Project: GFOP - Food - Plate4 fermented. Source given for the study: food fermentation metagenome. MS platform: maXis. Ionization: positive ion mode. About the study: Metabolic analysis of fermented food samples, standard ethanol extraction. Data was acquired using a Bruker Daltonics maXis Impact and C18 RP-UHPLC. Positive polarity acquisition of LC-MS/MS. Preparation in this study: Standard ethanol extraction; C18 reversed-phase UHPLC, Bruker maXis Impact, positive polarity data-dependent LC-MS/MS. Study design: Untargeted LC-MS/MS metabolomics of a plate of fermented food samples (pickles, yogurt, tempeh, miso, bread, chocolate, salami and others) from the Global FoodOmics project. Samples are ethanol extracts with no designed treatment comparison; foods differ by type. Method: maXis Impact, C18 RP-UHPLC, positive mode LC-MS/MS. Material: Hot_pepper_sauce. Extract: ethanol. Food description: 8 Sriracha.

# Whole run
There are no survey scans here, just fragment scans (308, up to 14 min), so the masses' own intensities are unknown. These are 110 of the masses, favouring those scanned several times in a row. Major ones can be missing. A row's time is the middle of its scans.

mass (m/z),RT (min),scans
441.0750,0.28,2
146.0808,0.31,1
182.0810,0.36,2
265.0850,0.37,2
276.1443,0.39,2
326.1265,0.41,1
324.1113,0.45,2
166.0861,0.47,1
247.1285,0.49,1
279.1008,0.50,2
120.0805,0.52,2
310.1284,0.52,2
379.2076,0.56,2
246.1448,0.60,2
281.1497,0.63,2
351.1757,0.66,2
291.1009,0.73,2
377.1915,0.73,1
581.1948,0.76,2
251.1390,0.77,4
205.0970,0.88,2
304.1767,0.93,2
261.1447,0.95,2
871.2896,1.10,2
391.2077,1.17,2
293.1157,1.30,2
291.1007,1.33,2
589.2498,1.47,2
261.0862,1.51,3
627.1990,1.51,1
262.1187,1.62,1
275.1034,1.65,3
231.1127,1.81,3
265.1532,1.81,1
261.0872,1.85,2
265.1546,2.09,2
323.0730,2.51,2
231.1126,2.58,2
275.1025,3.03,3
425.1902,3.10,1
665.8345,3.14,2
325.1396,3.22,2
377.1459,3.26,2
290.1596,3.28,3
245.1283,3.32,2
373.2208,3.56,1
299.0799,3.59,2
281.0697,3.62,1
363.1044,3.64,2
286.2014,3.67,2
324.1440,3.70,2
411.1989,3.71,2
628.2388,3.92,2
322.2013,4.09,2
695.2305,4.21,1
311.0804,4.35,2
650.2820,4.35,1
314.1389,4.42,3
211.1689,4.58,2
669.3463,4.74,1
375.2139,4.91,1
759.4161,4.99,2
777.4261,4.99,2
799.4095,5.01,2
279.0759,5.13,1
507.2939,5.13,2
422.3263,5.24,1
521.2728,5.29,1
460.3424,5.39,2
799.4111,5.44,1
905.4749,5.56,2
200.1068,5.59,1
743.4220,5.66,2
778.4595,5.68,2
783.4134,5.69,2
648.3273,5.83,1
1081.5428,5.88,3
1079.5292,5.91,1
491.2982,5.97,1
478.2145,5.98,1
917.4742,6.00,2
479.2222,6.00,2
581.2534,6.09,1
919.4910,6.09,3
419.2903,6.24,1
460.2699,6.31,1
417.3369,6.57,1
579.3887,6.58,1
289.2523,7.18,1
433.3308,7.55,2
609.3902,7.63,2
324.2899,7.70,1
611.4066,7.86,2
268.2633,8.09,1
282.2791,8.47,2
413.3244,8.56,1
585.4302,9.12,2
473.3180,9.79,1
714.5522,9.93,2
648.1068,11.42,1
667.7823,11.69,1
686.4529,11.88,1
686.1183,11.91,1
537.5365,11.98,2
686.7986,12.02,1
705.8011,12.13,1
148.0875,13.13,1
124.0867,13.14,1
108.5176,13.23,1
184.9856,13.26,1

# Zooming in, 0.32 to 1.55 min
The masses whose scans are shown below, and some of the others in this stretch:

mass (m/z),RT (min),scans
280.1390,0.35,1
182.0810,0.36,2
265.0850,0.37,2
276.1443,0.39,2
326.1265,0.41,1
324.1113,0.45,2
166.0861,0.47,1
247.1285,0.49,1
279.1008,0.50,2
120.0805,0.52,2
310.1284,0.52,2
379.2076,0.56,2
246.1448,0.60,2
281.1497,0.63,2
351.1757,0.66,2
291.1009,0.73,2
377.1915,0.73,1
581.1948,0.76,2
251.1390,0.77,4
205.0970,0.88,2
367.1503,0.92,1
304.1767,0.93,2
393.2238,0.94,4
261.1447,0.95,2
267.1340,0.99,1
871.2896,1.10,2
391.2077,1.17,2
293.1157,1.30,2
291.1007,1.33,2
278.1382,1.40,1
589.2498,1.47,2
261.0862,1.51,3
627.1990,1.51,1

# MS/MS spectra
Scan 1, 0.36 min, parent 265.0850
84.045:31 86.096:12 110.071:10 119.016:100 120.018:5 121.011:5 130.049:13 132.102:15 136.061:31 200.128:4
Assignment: By mass alone: 136.061 C5H6N5+, 132.102 C6H14NO2+, 130.049 C5H8NO3+, 110.071 C5H8N3+, 86.096 C5H12N+, 84.045 C4H6NO+. Often a marker: 136.061 (protonated adenine), 84.045 (glutamate or glutamine fragment); isomers are possible. No confident formula. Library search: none.

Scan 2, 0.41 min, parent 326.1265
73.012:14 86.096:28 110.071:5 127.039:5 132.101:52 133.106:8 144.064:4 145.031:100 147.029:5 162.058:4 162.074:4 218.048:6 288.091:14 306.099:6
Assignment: By mass alone: 110.071 C5H8N3+, 86.096 C5H12N+. Often a marker: 86.096 (leucine or isoleucine immonium); isomers are possible. Ranked ion formulas (unconfirmed): C12H24NO7S+ 0.42. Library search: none.

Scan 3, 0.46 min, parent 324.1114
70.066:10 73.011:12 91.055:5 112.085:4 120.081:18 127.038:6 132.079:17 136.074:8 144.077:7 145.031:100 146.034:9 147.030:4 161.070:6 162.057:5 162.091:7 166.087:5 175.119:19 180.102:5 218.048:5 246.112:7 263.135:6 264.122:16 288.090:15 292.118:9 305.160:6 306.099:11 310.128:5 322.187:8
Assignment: Best ion formula, uncertain: C12H22NO7S+.
Annotated peaks:
  288.090 = C12H18NO5S+ (loss of 2 H2O)
  218.048 = C8H12NO4S+
  180.102 = C10H14NO2+
  166.087 = C9H12NO2+
  162.091 = C10H12NO+
  162.057 = C6H12NO2S+
  145.031 = C6H9O2S+
  127.038 = C6H7O3+
  120.081 = C8H10N+
  91.055 = C7H7+
  73.011 = C3H5S+
  70.066 = C4H8N+
Ranked candidates for C12H21NO7S [M+H]+:
  C=CCSCC(NCC(=O)C(O)C(O)C(O)CO)C(=O)O, p=0.41
  C=CCSCC(NCC1(O)OCC(O)C(O)C1O)C(=O)O, p=0.08
  C=CCSCC(NC1(CO)OC(CO)C(O)C1O)C(=O)O, p=0.03
  other, p=0.48

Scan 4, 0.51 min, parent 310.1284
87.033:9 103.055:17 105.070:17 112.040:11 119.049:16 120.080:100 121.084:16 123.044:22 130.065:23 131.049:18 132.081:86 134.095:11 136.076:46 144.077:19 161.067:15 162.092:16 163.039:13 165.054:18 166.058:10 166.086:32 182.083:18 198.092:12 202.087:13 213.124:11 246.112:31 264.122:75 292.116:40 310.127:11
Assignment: Ion formula C15H20NO6+; adduct and structure open.
Annotated peaks:
  310.127 = C15H20NO6+ (precursor)
  264.122 = C14H18NO4+ (loss of CH2O2)
  246.112 = C14H16NO3+ (loss of CH2O2 + H2O)
  202.087 = C12H12NO2+
  166.086 = C9H12NO2+
  165.054 = C9H9O3+
  163.039 = C9H7O3+
  162.092 = C10H12NO+
  136.076 = C8H10NO+
  132.081 = C9H10N+
  131.049 = C9H7O+
  130.065 = C9H8N+
  123.044 = C7H7O2+
  120.080 = C8H10N+
  119.049 = C8H7O+
  112.040 = C5H6NO2+
  105.070 = C8H9+
  103.055 = C8H7+
Ranked candidates for C15H21NO7 [M+H-H2O]+:
  O=CC(NC(Cc1ccccc1)C(=O)O)C(O)C(O)C(O)CO, p=0.27
  other, p=0.73

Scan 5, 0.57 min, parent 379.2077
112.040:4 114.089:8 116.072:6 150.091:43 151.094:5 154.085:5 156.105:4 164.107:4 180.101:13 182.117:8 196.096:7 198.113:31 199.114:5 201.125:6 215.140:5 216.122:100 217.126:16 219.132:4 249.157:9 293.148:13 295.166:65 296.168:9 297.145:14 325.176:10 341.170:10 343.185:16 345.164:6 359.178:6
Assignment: C16H31N2O8+; most likely C16H30N2O8 as [M+H]+. No structure assigned.
Annotated peaks:
  343.185 = C16H27N2O6+ (loss of 2 H2O)
  325.176 = C16H25N2O5+ (loss of 3 H2O)
  297.145 = C14H21N2O5+
  295.166 = C15H23N2O4+
  216.122 = C10H18NO4+
  196.096 = C10H14NO3+
  182.117 = C10H16NO2+
  180.101 = C10H14NO2+
  164.107 = C10H14NO+
  154.085 = C8H12NO2+
  150.091 = C9H12NO+
  112.040 = C5H6NO2+
Ranked candidates for C16H30N2O8 [M+H]+:
  CC(C)C(NC(=O)C(NCC(=O)C(O)C(O)C(O)CO)C(C)C)C(=O)O (in silico), p=0.10
  CC(C)C(NC(=O)C(NCC1(O)OCC(O)C(O)C1O)C(C)C)C(=O)O (in silico), p=0.04
  other, p=0.86

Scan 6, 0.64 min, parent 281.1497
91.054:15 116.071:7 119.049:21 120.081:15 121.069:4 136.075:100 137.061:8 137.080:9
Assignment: [M+H]+ of C14H20N2O4. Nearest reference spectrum Tyrosyl-Valine, CC(C)C(NC(=O)C(N)Cc1ccc(O)cc1)C(=O)O; the fit is partial, so an isomer is as likely.
Annotated peaks:
  136.075 = C8H10NO+
  120.081 = C8H10N+
  119.049 = C8H7O+
  116.071 = C5H10NO2+
  91.054 = C7H7+

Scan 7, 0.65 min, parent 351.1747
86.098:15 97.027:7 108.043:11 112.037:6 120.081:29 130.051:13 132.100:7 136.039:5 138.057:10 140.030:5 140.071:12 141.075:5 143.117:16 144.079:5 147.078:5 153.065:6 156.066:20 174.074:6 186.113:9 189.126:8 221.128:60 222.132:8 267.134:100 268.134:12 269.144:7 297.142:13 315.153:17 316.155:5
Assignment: C14H27N2O8+; most likely C14H26N2O8 as [M+H]+. No structure assigned.
Annotated peaks:
  267.134 = C13H19N2O4+
  221.128 = C12H17N2O2+
  186.113 = C9H16NO3+
  156.066 = C7H10NO3+
  153.065 = C7H9N2O2+
  143.117 = C7H15N2O+
  140.071 = C7H10NO2+
  136.039 = C7H6NO2+
  120.081 = C8H10N+
  108.043 = C6H6NO+

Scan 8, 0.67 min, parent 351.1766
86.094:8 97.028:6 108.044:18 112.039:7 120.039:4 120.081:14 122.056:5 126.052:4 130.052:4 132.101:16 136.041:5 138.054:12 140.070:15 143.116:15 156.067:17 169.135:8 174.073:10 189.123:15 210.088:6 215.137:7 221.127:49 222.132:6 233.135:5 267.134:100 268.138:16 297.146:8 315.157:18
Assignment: C14H27N2O8+; most likely C14H26N2O8 as [M+H]+. No structure assigned.
Annotated peaks:
  267.134 = C13H19N2O4+
  221.127 = C12H17N2O2+
  189.123 = C8H17N2O3+
  140.070 = C7H10NO2+
  138.054 = C7H8NO2+
  120.081 = C8H10N+
  112.039 = C5H6NO2+
  108.044 = C6H6NO+
  97.028 = C5H5O2+

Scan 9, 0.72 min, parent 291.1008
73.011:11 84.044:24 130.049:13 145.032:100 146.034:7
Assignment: Glutamyl-S-allylcysteine, C11H18N2O5S, [M+H]+, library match (level 2). SMILES C=CCSCC(NC(=O)CCC(N)C(=O)O)C(=O)O.
Annotated peaks:
  145.032 = C6H9O2S+ (*C(CSCC=C)C(=O)O)
  84.044 = C4H6NO+
  73.011 = C3H5S+

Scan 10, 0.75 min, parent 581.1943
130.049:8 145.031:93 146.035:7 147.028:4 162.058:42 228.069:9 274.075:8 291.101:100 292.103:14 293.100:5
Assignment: Appears at about the same time as scan 9, and the two masses fit one molecule, C11H18N2O5S, as [M+H]+ there and [2M+H]+ here. So this ion is probably C22H37N4O10S2+.
Annotated peaks:
  228.069 = C10H14NO3S+
  162.058 = C6H12NO2S+
  147.028 = C5H7O5+
  145.031 = C6H9O2S+
  130.049 = C5H8NO3+

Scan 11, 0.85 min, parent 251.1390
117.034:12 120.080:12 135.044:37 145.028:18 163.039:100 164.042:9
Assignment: [M+H]+ of C13H18N2O3, probably Caffeoyl putrescin, NCCCCNC(=O)C=Cc1ccc(O)c(O)c1.
Annotated peaks:
  163.039 = C9H7O3+ caffeoyl acylium
  135.044 = C8H7O2+ (*C=Cc1ccc(O)c(O)c1)
  120.080 = C8H10N+
  117.034 = C8H5O+
Ranked candidates for C13H18N2O3 [M+H]+:
  Caffeoyl putrescin, NCCCCNC(=O)C=Cc1ccc(O)c(O)c1, p=0.88
  other, p=0.12

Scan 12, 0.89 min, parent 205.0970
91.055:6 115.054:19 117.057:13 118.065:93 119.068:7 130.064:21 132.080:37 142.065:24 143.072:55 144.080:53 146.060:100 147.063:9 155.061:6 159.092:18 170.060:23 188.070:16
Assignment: Neutral formula C11H12N2O2 ([M+H]+); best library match Tryptophan, SMILES NC(Cc1c[nH]c2ccccc12)C(=O)O.
Annotated peaks:
  188.070 = C11H10NO2+ (loss of NH3)
  170.060 = C11H8NO+ (loss of H2O + NH3)
  159.092 = C10H11N2+ tryptophan immonium
  146.060 = C9H8NO+ (loss of C2H5NO)
  144.080 = C10H10N+ (loss of CH3NO2)
  143.072 = C10H9N+•
  142.065 = C10H8N+ (loss of CH5NO2)
  132.080 = C9H10N+ (*Cc1c[nH]c2ccccc12)
  130.064 = C9H8N+ indolylmethyl (quinolinium)
  118.065 = C8H8N+ (*c1c[nH]c2ccccc12)
  117.057 = C8H7N+•
  115.054 = C9H7+ (loss of C2H6N2O2)
  91.055 = C7H7+

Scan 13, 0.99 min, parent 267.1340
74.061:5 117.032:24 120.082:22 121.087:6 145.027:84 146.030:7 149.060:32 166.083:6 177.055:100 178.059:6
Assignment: C13H19N2O4+; most likely C13H18N2O4 as [M+H]+. No structure assigned.
Annotated peaks:
  177.055 = C10H9O3+ (loss of C3H10N2O)
  149.060 = C9H9O2+
  145.027 = C9H5O2+

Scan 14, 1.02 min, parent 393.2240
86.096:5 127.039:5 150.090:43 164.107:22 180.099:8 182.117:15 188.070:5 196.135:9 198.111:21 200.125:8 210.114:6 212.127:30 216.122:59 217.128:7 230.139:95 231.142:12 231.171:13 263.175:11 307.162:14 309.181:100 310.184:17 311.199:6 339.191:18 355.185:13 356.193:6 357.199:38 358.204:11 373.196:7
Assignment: C17H33N2O8+; most likely C17H32N2O8 as [M+H]+. No structure assigned. Class: Carboxylic acids and derivatives.
Annotated peaks:
  339.191 = C17H27N2O5+ (loss of 3 H2O)
  309.181 = C16H25N2O4+
  263.175 = C15H23N2O2+
  231.171 = C11H23N2O3+
  230.139 = C11H20NO4+
  216.122 = C10H18NO4+
  212.127 = C11H18NO3+
  188.070 = C11H10NO2+
  182.117 = C10H16NO2+
  164.107 = C10H14NO+
  127.039 = C6H7O3+
  86.096 = C5H12N+

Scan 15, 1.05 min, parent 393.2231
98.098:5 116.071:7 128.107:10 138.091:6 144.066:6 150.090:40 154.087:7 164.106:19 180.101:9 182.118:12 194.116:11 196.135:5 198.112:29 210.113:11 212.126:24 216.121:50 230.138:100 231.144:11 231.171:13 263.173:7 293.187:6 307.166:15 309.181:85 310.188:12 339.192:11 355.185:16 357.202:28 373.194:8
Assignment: C17H33N2O8+; most likely C17H32N2O8 as [M+H]+. No structure assigned.
Annotated peaks:
  357.202 = C17H29N2O6+ (loss of 2 H2O)
  310.188 = C16H26N2O4+•
  309.181 = C16H25N2O4+
  231.171 = C11H23N2O3+
  230.138 = C11H20NO4+
  210.113 = C11H16NO3+
  198.112 = C10H16NO3+
  182.118 = C10H16NO2+
  180.101 = C10H14NO2+
  164.106 = C10H14NO+
  154.087 = C8H12NO2+
  150.090 = C9H12NO+
  144.066 = C6H10NO3+
  138.091 = C8H12NO+
  128.107 = C7H14NO+
  116.071 = C5H10NO2+

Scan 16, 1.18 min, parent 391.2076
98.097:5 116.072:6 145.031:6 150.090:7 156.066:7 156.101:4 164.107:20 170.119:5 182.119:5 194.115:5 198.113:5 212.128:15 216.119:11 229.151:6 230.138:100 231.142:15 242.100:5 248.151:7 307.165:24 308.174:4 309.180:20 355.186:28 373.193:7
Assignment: C17H31N2O8+; most likely C17H30N2O8 as [M+H]+. No structure assigned.
Annotated peaks:
  355.186 = C17H27N2O6+ (loss of 2 H2O)
  309.180 = C16H25N2O4+
  307.165 = C16H23N2O4+
  230.138 = C11H20NO4+
  212.128 = C11H18NO3+
  164.107 = C10H14NO+
  156.101 = C8H14NO2+
  98.097 = C6H12N+
Ranked candidates for C17H30N2O8 [M+H]+:
  CC(C)CC(NCC(=O)C(O)C(O)C(O)CO)C(=O)N1CCCC1C(=O)O (in silico), p=0.17
  CCC(C)C(NCC(=O)C(O)C(O)C(O)CO)C(=O)N1CCCC1C(=O)O (in silico), p=0.03
  other, p=0.80

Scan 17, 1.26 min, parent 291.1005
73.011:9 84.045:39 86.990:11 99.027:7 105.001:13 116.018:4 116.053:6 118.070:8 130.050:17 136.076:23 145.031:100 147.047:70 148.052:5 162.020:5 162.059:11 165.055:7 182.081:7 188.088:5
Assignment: C11H19N2O5S+; most likely C11H18N2O5S as [M+H]+. No structure assigned.
Annotated peaks:
  182.081 = C9H12NO3+
  165.055 = C9H9O3+
  162.059 = C6H12NO2S+
  147.047 = C6H11O2S+
  145.031 = C6H9O2S+
  136.076 = C8H10NO+
  130.050 = C5H8NO3+
  116.053 = C5H10NS+
  105.001 = C3H5O2S+
  99.027 = C5H7S+
  86.990 = C3H3OS+
  84.045 = C4H6NO+
  73.011 = C3H5S+
Ranked candidates for C11H18N2O5S [M+H]+:
  CC=CSCC(NC(=O)CCC(N)C(=O)O)C(=O)O, p=0.50
  other, p=0.50

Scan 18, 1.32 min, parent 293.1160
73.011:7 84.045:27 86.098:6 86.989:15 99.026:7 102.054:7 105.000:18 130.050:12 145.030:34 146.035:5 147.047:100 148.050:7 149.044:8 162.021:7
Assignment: [M+H]+ of C11H20N2O5S, probably CCCSCC(NC(=O)CCC(N)C(=O)O)C(=O)O. Class: Carboxylic acids and derivatives.
Annotated peaks:
  162.021 = C5H8NO3S+
  149.044 = C5H9O5+
  147.047 = C6H11O2S+ (*C(CSCCC)C(=O)O)
  130.050 = C5H8NO3+ (*C(=O)CCC(N)C(=O)O)
  105.000 = C3H5O2S+
  102.054 = C4H8NO2+ (*CCC(N)C(=O)O)
  99.026 = C5H7S+
  86.989 = C3H3OS+
  84.045 = C4H6NO+
  73.011 = C3H5S+
Ranked candidates for C11H20N2O5S [M+H]+:
  CCCSCC(NC(=O)CCC(N)C(=O)O)C(=O)O, p=0.73
  other, p=0.27

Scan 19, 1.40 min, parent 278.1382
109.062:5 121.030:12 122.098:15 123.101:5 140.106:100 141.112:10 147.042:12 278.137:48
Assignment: Best ion formula, uncertain: C15H20NO4+. Another ion of the same compound would help confirm this.
Annotated peaks:
  278.137 = C15H20NO4+ (precursor)
  140.106 = C8H14NO+

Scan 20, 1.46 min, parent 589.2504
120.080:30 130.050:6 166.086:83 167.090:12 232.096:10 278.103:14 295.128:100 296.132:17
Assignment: Ion formula C28H37N4O10+; adduct and structure open.
Annotated peaks:
  295.128 = C14H19N2O5+
  278.103 = C14H16NO5+
  232.096 = C13H14NO3+
  166.086 = C9H12NO2+
  130.050 = C5H8NO3+
  120.080 = C8H10N+

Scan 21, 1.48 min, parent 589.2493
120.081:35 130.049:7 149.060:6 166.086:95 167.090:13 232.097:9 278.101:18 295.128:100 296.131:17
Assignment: Ion formula C28H37N4O10+; adduct and structure open.
Annotated peaks:
  295.128 = C14H19N2O5+
  278.101 = C14H16NO5+
  232.097 = C13H14NO3+
  166.086 = C9H12NO2+
  149.060 = C9H9O2+
  130.049 = C5H8NO3+
  120.081 = C8H10N+

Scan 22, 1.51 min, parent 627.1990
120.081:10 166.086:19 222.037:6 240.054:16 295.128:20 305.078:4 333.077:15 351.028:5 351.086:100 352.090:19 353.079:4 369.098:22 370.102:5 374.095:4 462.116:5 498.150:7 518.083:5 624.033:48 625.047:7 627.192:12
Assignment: By mass alone: 166.086 C9H12NO2+, 120.081 C8H10N+. No confident formula. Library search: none.

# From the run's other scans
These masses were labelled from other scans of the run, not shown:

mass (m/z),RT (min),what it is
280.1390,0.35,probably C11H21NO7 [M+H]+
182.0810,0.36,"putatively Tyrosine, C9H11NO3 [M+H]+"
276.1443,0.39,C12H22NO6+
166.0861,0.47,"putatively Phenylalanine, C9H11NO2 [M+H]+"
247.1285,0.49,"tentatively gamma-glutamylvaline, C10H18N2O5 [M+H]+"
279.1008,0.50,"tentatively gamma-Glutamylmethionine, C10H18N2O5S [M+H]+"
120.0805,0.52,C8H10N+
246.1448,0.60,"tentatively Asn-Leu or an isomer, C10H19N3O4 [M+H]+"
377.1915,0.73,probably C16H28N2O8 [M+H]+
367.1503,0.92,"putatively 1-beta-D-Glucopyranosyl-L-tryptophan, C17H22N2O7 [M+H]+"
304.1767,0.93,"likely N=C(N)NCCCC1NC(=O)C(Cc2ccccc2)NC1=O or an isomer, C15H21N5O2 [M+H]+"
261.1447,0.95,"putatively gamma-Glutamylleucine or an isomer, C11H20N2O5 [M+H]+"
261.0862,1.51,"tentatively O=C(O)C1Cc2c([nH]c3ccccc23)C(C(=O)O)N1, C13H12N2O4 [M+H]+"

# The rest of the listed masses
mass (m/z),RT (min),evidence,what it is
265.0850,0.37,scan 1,unassigned
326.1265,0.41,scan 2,unassigned
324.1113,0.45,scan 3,tentatively C12H22NO7S+
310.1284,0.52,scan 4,C15H20NO6+
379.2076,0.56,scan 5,probably C16H30N2O8 [M+H]+
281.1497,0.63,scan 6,"tentatively Tyrosyl-Valine or an isomer, C14H20N2O4 [M+H]+"
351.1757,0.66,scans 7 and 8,probably C14H26N2O8 [M+H]+
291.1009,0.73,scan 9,"putatively Glutamyl-S-allylcysteine, C11H18N2O5S [M+H]+"
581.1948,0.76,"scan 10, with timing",probably [2M+H]+ of the molecule that gives 291.1009 (putatively Glutamyl-S-allylcysteine)
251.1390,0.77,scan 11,"likely Caffeoyl putrescin, C13H18N2O3 [M+H]+"
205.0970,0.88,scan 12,"putatively Tryptophan, C11H12N2O2 [M+H]+"
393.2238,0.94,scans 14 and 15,probably C17H32N2O8 [M+H]+
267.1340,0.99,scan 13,probably C13H18N2O4 [M+H]+
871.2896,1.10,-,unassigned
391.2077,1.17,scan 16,probably C17H30N2O8 [M+H]+
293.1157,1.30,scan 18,"likely CCCSCC(NC(=O)CCC(N)C(=O)O)C(=O)O, C11H20N2O5S [M+H]+"
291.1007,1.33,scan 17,probably C11H18N2O5S [M+H]+
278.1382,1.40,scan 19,tentatively C15H20NO4+
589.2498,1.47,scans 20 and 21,C28H37N4O10+
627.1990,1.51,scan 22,unassigned

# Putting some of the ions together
- At 0.73 min, 2 masses probably come from one molecule, putatively Glutamyl-S-allylcysteine (C11H18N2O5S): 291.1009 [M+H]+ and 581.1948 [2M+H]+.